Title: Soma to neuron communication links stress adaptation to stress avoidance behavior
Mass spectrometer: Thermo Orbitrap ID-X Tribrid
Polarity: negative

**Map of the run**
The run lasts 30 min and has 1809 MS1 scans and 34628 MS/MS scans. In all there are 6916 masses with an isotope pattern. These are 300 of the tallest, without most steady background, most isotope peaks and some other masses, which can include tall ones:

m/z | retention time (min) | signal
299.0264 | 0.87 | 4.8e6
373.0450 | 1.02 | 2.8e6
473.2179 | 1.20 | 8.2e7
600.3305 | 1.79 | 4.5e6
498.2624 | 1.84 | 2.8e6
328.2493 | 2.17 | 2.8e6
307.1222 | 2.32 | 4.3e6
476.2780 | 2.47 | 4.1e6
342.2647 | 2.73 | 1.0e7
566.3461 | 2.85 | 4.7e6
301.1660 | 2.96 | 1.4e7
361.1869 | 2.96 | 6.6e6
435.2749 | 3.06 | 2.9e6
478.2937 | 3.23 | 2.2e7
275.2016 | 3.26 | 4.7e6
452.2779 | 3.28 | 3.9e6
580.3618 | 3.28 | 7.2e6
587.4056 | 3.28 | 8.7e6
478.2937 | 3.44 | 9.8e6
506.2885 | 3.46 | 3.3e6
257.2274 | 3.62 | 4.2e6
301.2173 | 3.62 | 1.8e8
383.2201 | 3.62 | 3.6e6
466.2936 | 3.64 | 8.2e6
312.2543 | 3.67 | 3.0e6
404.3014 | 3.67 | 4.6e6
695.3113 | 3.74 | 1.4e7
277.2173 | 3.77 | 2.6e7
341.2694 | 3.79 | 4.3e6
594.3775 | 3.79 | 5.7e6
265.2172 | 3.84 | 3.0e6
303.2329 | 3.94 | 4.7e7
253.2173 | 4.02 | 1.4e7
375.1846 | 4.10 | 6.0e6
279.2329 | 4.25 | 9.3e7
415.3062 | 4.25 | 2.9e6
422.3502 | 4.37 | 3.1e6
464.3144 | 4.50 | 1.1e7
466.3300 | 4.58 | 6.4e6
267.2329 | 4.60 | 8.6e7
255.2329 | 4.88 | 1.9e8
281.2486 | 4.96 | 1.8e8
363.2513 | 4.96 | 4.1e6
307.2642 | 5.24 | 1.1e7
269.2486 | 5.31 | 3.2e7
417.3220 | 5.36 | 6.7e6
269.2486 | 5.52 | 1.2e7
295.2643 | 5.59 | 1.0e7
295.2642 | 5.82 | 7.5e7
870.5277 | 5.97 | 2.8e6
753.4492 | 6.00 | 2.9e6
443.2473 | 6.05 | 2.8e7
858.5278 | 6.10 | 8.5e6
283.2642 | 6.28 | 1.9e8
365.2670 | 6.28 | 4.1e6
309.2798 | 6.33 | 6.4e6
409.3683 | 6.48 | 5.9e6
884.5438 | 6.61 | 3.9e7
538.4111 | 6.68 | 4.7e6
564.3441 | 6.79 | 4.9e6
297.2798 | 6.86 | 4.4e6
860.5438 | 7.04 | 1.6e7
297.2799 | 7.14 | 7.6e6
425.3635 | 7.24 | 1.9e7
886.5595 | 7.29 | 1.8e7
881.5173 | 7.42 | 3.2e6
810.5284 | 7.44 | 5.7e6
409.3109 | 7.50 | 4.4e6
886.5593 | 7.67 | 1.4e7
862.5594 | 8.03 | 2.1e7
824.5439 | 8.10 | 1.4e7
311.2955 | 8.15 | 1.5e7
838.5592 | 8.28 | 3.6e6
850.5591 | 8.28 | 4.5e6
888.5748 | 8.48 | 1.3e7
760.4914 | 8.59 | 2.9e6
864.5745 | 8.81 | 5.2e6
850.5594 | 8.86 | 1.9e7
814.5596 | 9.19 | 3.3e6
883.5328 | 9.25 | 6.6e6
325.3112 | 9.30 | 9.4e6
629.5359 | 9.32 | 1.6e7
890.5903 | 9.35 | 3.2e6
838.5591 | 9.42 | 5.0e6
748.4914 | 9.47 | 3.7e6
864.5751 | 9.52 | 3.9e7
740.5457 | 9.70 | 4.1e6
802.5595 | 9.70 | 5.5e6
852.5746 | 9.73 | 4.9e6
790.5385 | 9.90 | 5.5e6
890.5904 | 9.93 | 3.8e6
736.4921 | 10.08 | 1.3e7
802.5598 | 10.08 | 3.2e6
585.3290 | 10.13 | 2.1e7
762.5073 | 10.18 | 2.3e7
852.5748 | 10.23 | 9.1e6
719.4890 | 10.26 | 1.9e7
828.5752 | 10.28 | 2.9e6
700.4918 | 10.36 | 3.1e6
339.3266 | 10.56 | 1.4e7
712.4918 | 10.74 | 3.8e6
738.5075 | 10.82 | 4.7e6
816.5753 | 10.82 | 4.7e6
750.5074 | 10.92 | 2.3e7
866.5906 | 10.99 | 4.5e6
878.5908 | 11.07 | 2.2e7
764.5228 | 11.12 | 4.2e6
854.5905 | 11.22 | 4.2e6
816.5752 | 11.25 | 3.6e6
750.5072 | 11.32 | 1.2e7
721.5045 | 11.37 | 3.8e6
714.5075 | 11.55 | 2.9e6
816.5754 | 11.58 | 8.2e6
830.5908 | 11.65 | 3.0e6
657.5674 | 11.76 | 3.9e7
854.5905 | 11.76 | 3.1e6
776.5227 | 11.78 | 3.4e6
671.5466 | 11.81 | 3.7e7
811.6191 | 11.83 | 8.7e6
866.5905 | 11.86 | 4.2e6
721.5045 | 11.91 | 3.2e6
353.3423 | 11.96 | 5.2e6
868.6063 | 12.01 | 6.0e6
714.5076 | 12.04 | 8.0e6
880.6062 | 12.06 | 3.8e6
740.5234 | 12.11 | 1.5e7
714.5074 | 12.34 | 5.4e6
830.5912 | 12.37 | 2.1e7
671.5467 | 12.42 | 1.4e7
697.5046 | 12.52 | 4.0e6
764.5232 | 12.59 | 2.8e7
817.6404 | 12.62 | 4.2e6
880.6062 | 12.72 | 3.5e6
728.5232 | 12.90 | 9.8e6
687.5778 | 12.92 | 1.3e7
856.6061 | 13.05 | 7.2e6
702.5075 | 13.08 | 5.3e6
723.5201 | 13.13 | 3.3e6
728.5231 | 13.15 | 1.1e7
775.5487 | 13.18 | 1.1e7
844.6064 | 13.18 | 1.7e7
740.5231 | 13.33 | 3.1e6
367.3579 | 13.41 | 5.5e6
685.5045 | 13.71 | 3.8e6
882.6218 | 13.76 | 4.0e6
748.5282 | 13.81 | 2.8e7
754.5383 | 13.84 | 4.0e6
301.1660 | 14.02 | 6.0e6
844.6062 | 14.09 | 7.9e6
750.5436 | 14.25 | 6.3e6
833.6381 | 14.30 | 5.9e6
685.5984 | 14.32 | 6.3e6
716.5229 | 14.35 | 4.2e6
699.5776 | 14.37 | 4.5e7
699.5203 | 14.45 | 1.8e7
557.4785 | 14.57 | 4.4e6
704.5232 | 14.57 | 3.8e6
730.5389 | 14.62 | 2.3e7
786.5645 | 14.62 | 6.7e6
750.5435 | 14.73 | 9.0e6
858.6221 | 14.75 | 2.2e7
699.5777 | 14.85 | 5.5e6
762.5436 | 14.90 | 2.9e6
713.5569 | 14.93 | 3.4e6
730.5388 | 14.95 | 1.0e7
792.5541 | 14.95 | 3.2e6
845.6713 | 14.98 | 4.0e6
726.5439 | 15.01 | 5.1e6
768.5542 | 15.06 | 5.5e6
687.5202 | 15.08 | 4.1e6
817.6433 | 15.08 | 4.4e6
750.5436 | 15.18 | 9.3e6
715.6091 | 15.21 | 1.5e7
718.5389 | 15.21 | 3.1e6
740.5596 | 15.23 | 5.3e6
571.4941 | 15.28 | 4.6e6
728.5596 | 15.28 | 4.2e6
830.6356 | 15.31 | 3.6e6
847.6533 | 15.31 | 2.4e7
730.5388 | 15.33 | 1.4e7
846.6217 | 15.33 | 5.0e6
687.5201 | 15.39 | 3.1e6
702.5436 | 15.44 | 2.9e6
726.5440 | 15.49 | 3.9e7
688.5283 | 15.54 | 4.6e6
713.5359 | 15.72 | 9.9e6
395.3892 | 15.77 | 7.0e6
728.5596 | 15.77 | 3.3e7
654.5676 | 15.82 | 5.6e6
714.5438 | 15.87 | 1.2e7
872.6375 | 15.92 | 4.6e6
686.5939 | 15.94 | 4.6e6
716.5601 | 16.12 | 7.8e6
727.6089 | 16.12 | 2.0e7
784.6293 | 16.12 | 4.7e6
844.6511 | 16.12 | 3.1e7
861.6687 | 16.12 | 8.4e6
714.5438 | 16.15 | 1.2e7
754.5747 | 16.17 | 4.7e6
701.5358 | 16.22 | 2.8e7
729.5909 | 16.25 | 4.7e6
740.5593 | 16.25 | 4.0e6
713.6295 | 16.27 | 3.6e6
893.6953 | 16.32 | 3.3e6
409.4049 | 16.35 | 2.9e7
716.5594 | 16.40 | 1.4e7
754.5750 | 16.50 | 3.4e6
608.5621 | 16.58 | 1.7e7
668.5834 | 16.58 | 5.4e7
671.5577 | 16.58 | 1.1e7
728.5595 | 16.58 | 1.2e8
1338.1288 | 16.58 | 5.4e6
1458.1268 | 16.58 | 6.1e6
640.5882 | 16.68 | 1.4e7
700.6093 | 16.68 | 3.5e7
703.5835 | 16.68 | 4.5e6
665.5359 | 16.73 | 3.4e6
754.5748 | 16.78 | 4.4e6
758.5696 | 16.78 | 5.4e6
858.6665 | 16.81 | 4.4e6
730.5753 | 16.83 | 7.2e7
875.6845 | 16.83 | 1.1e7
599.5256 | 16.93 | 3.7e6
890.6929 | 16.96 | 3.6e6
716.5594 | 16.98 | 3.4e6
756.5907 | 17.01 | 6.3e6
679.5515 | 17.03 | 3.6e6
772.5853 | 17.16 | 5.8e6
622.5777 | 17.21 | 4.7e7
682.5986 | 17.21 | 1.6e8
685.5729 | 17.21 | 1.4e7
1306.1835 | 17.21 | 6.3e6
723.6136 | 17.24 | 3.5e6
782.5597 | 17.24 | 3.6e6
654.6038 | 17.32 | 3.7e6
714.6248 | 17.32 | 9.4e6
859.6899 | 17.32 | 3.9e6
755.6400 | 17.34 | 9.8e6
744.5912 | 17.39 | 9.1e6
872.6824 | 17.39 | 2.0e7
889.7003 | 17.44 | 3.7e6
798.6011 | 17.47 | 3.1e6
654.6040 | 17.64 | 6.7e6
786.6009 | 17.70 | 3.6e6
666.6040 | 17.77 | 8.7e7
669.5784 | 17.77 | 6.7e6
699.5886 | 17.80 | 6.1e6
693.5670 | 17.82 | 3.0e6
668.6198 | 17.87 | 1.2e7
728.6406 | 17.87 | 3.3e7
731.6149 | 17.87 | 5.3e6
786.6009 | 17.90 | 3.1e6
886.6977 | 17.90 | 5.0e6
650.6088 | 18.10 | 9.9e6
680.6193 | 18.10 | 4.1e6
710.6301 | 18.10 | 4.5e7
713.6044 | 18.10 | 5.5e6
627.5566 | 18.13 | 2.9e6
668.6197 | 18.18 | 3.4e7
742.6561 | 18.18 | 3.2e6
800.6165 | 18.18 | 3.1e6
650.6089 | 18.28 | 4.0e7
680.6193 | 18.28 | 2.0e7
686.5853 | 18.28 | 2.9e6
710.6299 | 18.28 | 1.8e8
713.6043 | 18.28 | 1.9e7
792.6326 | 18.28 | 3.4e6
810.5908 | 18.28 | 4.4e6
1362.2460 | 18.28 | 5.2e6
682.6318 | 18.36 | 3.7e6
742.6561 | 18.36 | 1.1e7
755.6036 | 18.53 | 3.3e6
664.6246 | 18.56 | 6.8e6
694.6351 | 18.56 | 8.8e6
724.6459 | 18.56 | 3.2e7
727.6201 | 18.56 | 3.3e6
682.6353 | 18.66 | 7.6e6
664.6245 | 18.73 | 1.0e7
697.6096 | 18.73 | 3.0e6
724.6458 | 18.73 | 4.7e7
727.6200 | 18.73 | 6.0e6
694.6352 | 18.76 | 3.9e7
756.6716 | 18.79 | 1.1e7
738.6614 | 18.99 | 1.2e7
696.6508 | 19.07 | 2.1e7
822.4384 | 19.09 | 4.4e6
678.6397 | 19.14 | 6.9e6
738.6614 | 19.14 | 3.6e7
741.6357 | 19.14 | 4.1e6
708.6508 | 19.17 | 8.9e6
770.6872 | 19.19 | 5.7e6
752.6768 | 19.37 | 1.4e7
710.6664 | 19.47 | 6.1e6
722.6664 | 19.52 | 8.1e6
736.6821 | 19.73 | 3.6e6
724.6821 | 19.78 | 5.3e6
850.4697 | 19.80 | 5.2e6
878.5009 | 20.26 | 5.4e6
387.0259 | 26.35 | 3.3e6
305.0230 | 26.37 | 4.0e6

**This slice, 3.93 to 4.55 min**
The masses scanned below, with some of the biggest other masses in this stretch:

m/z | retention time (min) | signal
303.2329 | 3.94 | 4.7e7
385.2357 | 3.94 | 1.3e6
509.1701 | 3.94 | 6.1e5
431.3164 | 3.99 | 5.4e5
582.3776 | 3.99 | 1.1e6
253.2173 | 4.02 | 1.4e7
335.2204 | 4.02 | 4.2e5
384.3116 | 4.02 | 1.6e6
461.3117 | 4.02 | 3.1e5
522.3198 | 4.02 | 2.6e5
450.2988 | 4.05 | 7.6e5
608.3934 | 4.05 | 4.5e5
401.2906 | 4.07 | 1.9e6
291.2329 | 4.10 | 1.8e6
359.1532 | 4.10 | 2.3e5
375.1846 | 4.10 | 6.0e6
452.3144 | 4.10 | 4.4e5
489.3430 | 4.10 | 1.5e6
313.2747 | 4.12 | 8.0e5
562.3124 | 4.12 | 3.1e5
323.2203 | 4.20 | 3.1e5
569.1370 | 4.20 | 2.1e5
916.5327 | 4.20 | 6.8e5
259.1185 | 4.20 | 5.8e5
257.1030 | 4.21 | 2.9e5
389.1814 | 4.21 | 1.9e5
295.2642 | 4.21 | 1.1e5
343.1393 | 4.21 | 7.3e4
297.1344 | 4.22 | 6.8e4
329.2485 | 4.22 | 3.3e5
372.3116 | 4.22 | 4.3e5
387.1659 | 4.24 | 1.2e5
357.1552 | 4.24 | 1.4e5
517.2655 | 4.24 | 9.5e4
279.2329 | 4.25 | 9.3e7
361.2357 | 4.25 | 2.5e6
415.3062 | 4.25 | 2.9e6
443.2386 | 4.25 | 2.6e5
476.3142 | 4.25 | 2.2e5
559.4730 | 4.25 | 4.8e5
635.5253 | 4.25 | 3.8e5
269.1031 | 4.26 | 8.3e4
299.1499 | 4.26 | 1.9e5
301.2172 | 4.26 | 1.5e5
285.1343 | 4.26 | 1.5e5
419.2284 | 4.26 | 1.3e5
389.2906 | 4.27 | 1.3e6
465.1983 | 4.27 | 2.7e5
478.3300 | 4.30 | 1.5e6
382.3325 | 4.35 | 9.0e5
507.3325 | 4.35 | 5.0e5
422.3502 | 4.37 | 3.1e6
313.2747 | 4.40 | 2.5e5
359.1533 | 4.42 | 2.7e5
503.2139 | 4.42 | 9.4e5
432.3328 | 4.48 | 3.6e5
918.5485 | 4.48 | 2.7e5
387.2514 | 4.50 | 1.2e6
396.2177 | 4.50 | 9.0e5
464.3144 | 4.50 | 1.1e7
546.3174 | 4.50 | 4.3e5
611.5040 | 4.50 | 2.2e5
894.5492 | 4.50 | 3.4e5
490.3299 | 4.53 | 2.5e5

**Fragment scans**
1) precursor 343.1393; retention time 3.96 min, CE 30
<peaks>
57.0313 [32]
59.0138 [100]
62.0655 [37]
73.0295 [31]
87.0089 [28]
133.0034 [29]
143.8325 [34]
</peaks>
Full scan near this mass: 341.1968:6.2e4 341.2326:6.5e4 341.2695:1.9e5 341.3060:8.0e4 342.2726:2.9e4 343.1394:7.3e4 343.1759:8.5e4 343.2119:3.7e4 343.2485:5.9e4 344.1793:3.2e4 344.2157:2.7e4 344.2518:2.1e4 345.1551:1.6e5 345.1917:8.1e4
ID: Best ion formula, uncertain: C16H23O8-. Estimated probability 0.75. The spectrum may be mixed.
Annotated peaks: m/z 59.0138 C2H3O2-; m/z 73.0295 C3H5O2-; m/z 87.0089 C3H3O3-

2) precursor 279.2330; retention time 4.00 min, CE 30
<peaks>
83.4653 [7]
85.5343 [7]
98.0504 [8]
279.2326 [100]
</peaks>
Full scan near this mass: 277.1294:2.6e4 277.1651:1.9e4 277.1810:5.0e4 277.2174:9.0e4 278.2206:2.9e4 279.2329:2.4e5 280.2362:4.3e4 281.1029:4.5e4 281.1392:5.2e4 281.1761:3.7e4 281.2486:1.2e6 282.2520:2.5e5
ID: Best ion formula, uncertain: C18H31O2-. A better scan would help confirm this.

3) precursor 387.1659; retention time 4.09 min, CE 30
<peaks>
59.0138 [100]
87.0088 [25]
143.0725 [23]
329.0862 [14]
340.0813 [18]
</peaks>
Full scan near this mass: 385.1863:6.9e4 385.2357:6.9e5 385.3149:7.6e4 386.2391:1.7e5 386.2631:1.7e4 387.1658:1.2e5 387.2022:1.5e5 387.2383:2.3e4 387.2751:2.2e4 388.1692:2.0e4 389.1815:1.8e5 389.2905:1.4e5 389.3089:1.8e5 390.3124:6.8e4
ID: Ion formula C18H27O9-; adduct and structure open. Estimated probability 0.92.
Annotated peaks: m/z 59.0138 C2H3O2-; m/z 87.0088 C3H3O3-

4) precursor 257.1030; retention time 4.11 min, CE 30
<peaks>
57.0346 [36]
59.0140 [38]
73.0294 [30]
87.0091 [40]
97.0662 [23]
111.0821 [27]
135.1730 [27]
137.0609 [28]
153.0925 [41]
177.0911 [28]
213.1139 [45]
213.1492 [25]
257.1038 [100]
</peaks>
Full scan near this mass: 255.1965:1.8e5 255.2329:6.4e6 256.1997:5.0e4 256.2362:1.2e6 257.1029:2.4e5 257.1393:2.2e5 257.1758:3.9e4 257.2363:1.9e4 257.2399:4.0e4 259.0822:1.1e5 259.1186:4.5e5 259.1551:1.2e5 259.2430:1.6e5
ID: Ion formula C12H17O6-; adduct and structure open. Estimated probability 0.99.
Annotated peaks: m/z 57.0346 C3H5O-; m/z 59.0140 C2H3O2-; m/z 73.0294 C3H5O2-; m/z 87.0091 C3H3O3-; m/z 97.0662 C6H9O-; m/z 111.0821 C7H11O-; m/z 137.0609 C8H9O2-; m/z 153.0925 C9H13O2-; m/z 213.1139 C11H17O4-; m/z 257.1038 precursor

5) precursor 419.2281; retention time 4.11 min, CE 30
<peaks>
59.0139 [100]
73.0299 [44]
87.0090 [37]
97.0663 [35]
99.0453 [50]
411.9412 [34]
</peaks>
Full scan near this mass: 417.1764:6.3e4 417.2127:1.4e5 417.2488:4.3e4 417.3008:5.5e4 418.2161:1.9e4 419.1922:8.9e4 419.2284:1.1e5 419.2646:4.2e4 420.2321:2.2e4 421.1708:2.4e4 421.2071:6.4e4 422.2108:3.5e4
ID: Ion formula C20H35O9-; adduct and structure open. Estimated probability 0.97.
Annotated peaks: m/z 59.0139 C2H3O2-; m/z 73.0299 C3H5O2-; m/z 87.0090 C3H3O3-; m/z 97.0663 C6H9O-; m/z 99.0453 C5H7O2-

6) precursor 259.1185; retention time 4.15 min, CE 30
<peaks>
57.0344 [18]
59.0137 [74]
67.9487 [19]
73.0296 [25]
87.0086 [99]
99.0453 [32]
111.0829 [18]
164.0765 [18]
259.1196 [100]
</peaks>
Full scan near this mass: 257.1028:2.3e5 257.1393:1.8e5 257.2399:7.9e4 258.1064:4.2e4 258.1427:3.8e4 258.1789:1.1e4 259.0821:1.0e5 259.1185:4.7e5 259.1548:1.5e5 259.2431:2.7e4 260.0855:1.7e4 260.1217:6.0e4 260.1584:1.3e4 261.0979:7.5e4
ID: Ion formula C12H19O6-; adduct and structure open. Estimated probability 1.00.
Annotated peaks: m/z 57.0344 C3H5O-; m/z 59.0137 C2H3O2-; m/z 73.0296 C3H5O2-; m/z 87.0086 C3H3O3-; m/z 99.0453 C5H7O2-; m/z 259.1196 precursor

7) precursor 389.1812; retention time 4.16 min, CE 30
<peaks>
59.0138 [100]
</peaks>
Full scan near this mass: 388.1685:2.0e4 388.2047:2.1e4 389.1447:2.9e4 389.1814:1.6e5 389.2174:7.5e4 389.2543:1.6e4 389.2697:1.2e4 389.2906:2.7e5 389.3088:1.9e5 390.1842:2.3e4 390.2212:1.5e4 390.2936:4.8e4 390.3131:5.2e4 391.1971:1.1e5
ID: Ion formula C18H29O9-; adduct and structure open. Estimated probability 0.96.
Annotated peaks: m/z 59.0138 C2H3O2-

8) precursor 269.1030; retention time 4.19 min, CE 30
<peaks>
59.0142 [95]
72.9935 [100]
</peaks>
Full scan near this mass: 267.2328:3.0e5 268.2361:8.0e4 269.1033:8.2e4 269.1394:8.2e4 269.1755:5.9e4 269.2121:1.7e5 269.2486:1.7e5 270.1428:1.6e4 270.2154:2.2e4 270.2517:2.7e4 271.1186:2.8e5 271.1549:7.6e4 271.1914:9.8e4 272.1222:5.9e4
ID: Best ion formula, uncertain: C13H17O6-. Estimated probability 0.62. The spectrum may be mixed.
Annotated peaks: m/z 59.0142 C2H3O2-; m/z 72.9935 C2HO3-

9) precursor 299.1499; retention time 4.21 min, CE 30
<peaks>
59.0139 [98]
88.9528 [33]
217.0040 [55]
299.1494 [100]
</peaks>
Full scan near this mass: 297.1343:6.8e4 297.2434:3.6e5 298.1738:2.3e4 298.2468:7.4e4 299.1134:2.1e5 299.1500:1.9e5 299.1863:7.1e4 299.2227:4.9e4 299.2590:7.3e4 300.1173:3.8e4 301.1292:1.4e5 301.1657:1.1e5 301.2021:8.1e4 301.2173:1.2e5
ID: Best ion formula, uncertain: C15H23O6-. A better scan would help confirm this. Estimated probability 0.72. The spectrum may be mixed.
Annotated peaks: m/z 59.0139 C2H3O2-; m/z 299.1494 precursor

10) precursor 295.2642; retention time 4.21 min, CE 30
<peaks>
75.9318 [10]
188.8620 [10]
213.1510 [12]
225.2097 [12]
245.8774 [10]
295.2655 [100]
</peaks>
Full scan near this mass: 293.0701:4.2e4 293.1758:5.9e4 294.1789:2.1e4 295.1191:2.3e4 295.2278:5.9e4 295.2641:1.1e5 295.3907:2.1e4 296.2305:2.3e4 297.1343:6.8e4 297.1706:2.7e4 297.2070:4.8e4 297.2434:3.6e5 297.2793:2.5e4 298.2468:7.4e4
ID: Best ion formula, uncertain: C19H35O2-. A better scan would help confirm this.

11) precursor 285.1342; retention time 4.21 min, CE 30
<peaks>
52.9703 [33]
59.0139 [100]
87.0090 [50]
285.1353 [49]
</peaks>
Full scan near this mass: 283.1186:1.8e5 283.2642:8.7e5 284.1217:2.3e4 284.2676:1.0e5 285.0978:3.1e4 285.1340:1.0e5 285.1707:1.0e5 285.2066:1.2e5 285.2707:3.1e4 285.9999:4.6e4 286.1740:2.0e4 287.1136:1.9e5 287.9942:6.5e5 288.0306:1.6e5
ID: Ion C14H21O6-, likely [M-H]- of C14H22O6; structure open. Estimated probability 0.74. The spectrum may be mixed.
Annotated peaks: m/z 59.0139 C2H3O2-; m/z 87.0090 C3H3O3-; m/z 285.1353 precursor

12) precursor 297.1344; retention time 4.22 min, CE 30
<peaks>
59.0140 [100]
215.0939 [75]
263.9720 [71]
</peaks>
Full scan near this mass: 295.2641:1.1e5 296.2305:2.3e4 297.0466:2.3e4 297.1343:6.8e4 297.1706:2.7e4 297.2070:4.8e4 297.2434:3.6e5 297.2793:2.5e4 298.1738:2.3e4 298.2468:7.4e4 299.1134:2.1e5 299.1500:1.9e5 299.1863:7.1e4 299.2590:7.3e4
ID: Best ion formula, uncertain: C15H21O6-. A better scan would help confirm this. The spectrum may be mixed.

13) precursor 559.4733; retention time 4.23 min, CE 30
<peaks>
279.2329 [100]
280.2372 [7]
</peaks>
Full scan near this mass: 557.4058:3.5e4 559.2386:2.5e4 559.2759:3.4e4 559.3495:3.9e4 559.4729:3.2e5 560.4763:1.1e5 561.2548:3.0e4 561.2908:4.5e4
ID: This mass peaks at the same time as that of scan 2, and together they fit one molecule, C18H32O2, as [M-H]- there and [2M-H]- here. That would make the ion C36H63O4-.
Annotated peaks: m/z 279.2329 C18H31O2-

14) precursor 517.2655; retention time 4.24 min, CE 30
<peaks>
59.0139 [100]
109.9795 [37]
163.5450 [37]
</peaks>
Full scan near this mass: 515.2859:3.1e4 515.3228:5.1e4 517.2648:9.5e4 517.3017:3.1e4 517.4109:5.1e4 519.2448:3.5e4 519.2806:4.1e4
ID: Best ion formula, uncertain: C25H41O11-. This ion alone may not settle the call. Estimated probability 0.56.
Annotated peaks: m/z 59.0139 C2H3O2-

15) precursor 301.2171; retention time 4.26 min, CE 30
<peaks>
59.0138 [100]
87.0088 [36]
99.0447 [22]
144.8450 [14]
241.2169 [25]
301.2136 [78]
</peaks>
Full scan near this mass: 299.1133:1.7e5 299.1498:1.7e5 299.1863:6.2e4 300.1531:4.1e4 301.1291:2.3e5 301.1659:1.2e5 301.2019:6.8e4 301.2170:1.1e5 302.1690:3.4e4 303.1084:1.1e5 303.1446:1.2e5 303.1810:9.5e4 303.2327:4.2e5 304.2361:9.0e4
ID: Not annotated. The spectrum may be mixed.

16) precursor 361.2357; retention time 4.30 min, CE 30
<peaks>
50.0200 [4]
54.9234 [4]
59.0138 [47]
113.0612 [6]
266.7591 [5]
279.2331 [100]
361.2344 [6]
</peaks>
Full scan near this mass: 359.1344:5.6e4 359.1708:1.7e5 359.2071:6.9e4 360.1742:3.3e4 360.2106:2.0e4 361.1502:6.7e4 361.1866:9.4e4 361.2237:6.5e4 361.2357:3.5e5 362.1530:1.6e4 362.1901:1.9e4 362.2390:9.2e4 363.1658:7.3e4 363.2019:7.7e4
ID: This mass peaks at the same time as that of scan 2, and the two masses fit one molecule, C18H32O2, as [M-H]- there and [M-H+CH3COONa]- here. Going by this scan only: Not annotated.

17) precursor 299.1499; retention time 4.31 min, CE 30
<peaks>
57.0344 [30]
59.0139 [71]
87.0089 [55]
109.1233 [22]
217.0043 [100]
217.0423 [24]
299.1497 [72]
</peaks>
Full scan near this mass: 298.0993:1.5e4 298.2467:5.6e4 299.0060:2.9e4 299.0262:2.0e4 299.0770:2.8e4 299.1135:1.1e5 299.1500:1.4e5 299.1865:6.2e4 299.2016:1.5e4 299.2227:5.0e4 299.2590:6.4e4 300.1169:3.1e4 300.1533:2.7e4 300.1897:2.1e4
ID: Best ion formula, uncertain: C15H23O6-. A better scan would help confirm this. Estimated probability 0.72. The spectrum may be mixed.
Annotated peaks: m/z 57.0344 C3H5O-; m/z 59.0139 C2H3O2-; m/z 87.0089 C3H3O3-; m/z 299.1497 precursor

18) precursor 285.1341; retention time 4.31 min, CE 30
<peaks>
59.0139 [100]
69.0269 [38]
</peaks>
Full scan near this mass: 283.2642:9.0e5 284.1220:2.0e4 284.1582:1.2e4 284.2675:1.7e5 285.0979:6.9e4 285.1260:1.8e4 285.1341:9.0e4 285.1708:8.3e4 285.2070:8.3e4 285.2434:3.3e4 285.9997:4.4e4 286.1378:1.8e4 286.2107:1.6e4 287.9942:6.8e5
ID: Ion formula C14H21O6-; adduct and structure open. A better scan would help confirm this. Estimated probability 0.95. The spectrum may be mixed.
Annotated peaks: m/z 59.0139 C2H3O2-

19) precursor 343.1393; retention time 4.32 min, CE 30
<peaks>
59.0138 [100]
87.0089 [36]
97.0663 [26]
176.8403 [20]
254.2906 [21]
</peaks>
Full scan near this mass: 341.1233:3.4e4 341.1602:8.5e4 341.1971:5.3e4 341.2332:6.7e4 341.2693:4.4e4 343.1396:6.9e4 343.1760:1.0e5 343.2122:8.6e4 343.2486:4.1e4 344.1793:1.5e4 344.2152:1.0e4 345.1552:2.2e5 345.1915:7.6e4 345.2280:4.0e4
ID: Best ion formula, uncertain: C16H23O8-. Estimated probability 0.68. The spectrum may be mixed.
Annotated peaks: m/z 59.0138 C2H3O2-; m/z 87.0089 C3H3O3-; m/z 97.0663 C6H9O-

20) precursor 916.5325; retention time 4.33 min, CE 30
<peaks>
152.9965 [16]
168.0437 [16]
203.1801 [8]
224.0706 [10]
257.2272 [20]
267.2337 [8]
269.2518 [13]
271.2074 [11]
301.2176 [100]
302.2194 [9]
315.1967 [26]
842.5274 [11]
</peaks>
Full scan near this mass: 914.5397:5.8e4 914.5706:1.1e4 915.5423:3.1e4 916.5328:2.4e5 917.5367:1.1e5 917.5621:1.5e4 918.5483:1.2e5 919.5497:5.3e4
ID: Best ion formula, uncertain: C48H80NNaO12P-. This ion alone may not settle the call. Estimated probability 0.88.
Annotated peaks: m/z 203.1801 C15H23-; m/z 257.2272 C19H29-; m/z 267.2337 C17H31O2-; m/z 271.2074 C19H27O-; m/z 301.2176 C20H29O2-; m/z 315.1967 C20H27O3-

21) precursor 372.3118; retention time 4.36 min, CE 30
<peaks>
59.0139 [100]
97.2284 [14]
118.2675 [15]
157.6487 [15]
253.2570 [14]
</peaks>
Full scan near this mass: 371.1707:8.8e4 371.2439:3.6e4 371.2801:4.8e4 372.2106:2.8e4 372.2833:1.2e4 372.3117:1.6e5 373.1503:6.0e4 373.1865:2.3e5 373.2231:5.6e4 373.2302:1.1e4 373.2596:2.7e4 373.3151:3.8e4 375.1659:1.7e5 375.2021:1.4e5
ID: Ion formula C21H42NO4-; adduct and structure open. A better scan would help confirm this. Estimated probability 0.97.
Annotated peaks: m/z 59.0139 C2H3O2-

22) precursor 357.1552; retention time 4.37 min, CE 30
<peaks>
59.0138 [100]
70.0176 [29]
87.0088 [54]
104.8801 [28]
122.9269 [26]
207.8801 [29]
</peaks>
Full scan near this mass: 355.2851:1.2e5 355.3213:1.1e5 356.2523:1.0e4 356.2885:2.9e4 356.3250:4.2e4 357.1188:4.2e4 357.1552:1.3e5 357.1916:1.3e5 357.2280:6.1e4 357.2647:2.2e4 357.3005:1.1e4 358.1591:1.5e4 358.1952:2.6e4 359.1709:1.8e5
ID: Ion formula C17H25O8-; adduct and structure open. A better scan would help confirm this. Estimated probability 0.95. The spectrum may be mixed.
Annotated peaks: m/z 59.0138 C2H3O2-; m/z 87.0088 C3H3O3-

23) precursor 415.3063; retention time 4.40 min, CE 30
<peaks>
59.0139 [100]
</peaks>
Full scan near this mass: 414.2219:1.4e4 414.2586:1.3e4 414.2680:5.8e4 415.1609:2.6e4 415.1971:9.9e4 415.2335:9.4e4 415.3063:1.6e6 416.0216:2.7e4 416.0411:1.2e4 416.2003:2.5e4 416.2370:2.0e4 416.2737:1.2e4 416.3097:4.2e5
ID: Ion C23H43O6-, likely [M-H]- of C23H44O6; structure open. Estimated probability 0.72.
Annotated peaks: m/z 59.0139 C2H3O2-

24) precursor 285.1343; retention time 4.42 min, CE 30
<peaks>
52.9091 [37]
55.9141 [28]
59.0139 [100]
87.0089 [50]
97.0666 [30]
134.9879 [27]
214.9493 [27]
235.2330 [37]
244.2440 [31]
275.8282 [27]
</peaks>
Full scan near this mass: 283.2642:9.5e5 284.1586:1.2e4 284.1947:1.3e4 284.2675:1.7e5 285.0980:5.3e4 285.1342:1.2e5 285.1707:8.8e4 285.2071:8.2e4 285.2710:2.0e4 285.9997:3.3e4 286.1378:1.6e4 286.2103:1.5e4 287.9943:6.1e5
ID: Best ion formula, uncertain: C14H21O6-. The spectrum may be mixed.

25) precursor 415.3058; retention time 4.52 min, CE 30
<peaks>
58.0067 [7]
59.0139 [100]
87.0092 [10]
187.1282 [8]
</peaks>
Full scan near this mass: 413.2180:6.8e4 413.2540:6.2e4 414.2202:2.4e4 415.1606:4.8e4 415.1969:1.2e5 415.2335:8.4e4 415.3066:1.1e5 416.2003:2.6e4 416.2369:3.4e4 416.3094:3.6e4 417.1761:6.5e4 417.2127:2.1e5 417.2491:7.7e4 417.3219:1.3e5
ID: Best ion formula, uncertain: C23H43O6-. Estimated probability 0.72. The spectrum may be mixed.
Annotated peaks: m/z 59.0139 C2H3O2-; m/z 87.0092 C3H3O3-

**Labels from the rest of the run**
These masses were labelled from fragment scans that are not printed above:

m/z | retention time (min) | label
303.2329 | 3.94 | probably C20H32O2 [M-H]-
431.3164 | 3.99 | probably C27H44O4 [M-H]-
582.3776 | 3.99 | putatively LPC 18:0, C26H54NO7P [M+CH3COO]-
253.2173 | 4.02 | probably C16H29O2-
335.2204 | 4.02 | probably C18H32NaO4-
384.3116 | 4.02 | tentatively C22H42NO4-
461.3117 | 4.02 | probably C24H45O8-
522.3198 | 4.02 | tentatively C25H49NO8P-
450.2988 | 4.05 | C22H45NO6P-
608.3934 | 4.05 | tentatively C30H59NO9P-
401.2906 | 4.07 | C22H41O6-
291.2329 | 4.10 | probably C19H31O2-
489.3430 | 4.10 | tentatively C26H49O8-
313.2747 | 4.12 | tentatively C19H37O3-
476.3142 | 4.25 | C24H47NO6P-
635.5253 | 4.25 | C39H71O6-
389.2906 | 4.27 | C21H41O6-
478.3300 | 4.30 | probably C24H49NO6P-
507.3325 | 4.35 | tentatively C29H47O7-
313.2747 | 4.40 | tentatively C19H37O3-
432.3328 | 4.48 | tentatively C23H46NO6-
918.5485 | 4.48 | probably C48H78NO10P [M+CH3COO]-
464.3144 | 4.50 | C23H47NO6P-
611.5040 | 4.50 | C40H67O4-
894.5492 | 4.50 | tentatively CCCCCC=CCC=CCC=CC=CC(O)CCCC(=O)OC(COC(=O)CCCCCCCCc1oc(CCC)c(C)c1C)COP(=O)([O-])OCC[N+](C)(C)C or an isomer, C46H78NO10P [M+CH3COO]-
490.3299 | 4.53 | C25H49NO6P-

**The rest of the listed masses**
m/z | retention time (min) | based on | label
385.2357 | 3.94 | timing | probably [M-H+CH3COONa]- of the molecule that gives 303.2329 (C20H32O2)
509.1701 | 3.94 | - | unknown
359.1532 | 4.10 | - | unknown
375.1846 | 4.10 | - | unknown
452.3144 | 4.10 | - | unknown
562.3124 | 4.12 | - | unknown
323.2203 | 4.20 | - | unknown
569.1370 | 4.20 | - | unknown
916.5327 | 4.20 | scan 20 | tentatively C48H80NNaO12P-
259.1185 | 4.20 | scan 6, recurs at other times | C12H19O6- (perhaps background, or a peak's tail)
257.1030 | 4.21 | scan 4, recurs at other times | C12H17O6- (perhaps background, or a peak's tail)
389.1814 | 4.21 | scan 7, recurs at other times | C18H29O9- (perhaps background, or a peak's tail)
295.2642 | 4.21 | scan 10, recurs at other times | tentatively C19H35O2- (perhaps background, or a peak's tail)
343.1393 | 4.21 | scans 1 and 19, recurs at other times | tentatively C16H23O8- (the spectrum may be mixed) (perhaps background, or a peak's tail)
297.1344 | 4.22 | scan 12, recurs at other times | tentatively C15H21O6- (the spectrum may be mixed) (perhaps background, or a peak's tail)
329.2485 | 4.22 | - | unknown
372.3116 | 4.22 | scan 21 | probably C21H42NO4-
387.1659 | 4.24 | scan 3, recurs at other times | C18H27O9- (perhaps background, or a peak's tail)
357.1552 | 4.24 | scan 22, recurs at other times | probably C17H25O8- (the spectrum may be mixed) (perhaps background, or a peak's tail)
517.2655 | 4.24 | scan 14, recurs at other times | tentatively C25H41O11- (perhaps background, or a peak's tail)
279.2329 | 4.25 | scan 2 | tentatively C18H31O2-, which with 361.2357 and 559.4730 fits [M-H]- of C18H32O2
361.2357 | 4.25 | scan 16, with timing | probably [M-H+CH3COONa]- of the molecule that gives 279.2329 (tentatively C18H32O2)
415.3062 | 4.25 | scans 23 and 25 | probably C23H44O6 [M-H]-
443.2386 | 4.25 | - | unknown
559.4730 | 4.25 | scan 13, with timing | probably [2M-H]- of the molecule that gives 279.2329 (tentatively C18H32O2)
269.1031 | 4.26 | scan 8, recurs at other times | tentatively C13H17O6- (the spectrum may be mixed) (perhaps background, or a peak's tail)
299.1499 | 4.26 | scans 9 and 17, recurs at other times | tentatively C15H23O6- (the spectrum may be mixed) (perhaps background, or a peak's tail)
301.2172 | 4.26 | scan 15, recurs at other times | unknown (perhaps background, or a peak's tail)
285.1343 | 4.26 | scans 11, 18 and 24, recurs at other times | probably C14H22O6 [M-H]- (the spectrum may be mixed) (perhaps background, or a peak's tail)
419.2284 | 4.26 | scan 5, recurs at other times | C20H35O9- (perhaps background, or a peak's tail)
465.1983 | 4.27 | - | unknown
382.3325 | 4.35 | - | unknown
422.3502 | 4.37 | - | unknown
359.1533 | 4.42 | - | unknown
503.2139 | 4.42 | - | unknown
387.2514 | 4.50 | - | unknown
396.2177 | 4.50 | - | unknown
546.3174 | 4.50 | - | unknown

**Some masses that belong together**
- At 3.94 min, 2 masses probably come from one molecule, C20H32O2: 303.2329 [M-H]- and 385.2357 [M-H+CH3COONa]-.
- At 4.25 min, 3 masses probably come from one molecule, C18H32O2: 279.2329 [M-H]-, 361.2357 [M-H+CH3COONa]- and 559.4730 [2M-H]-.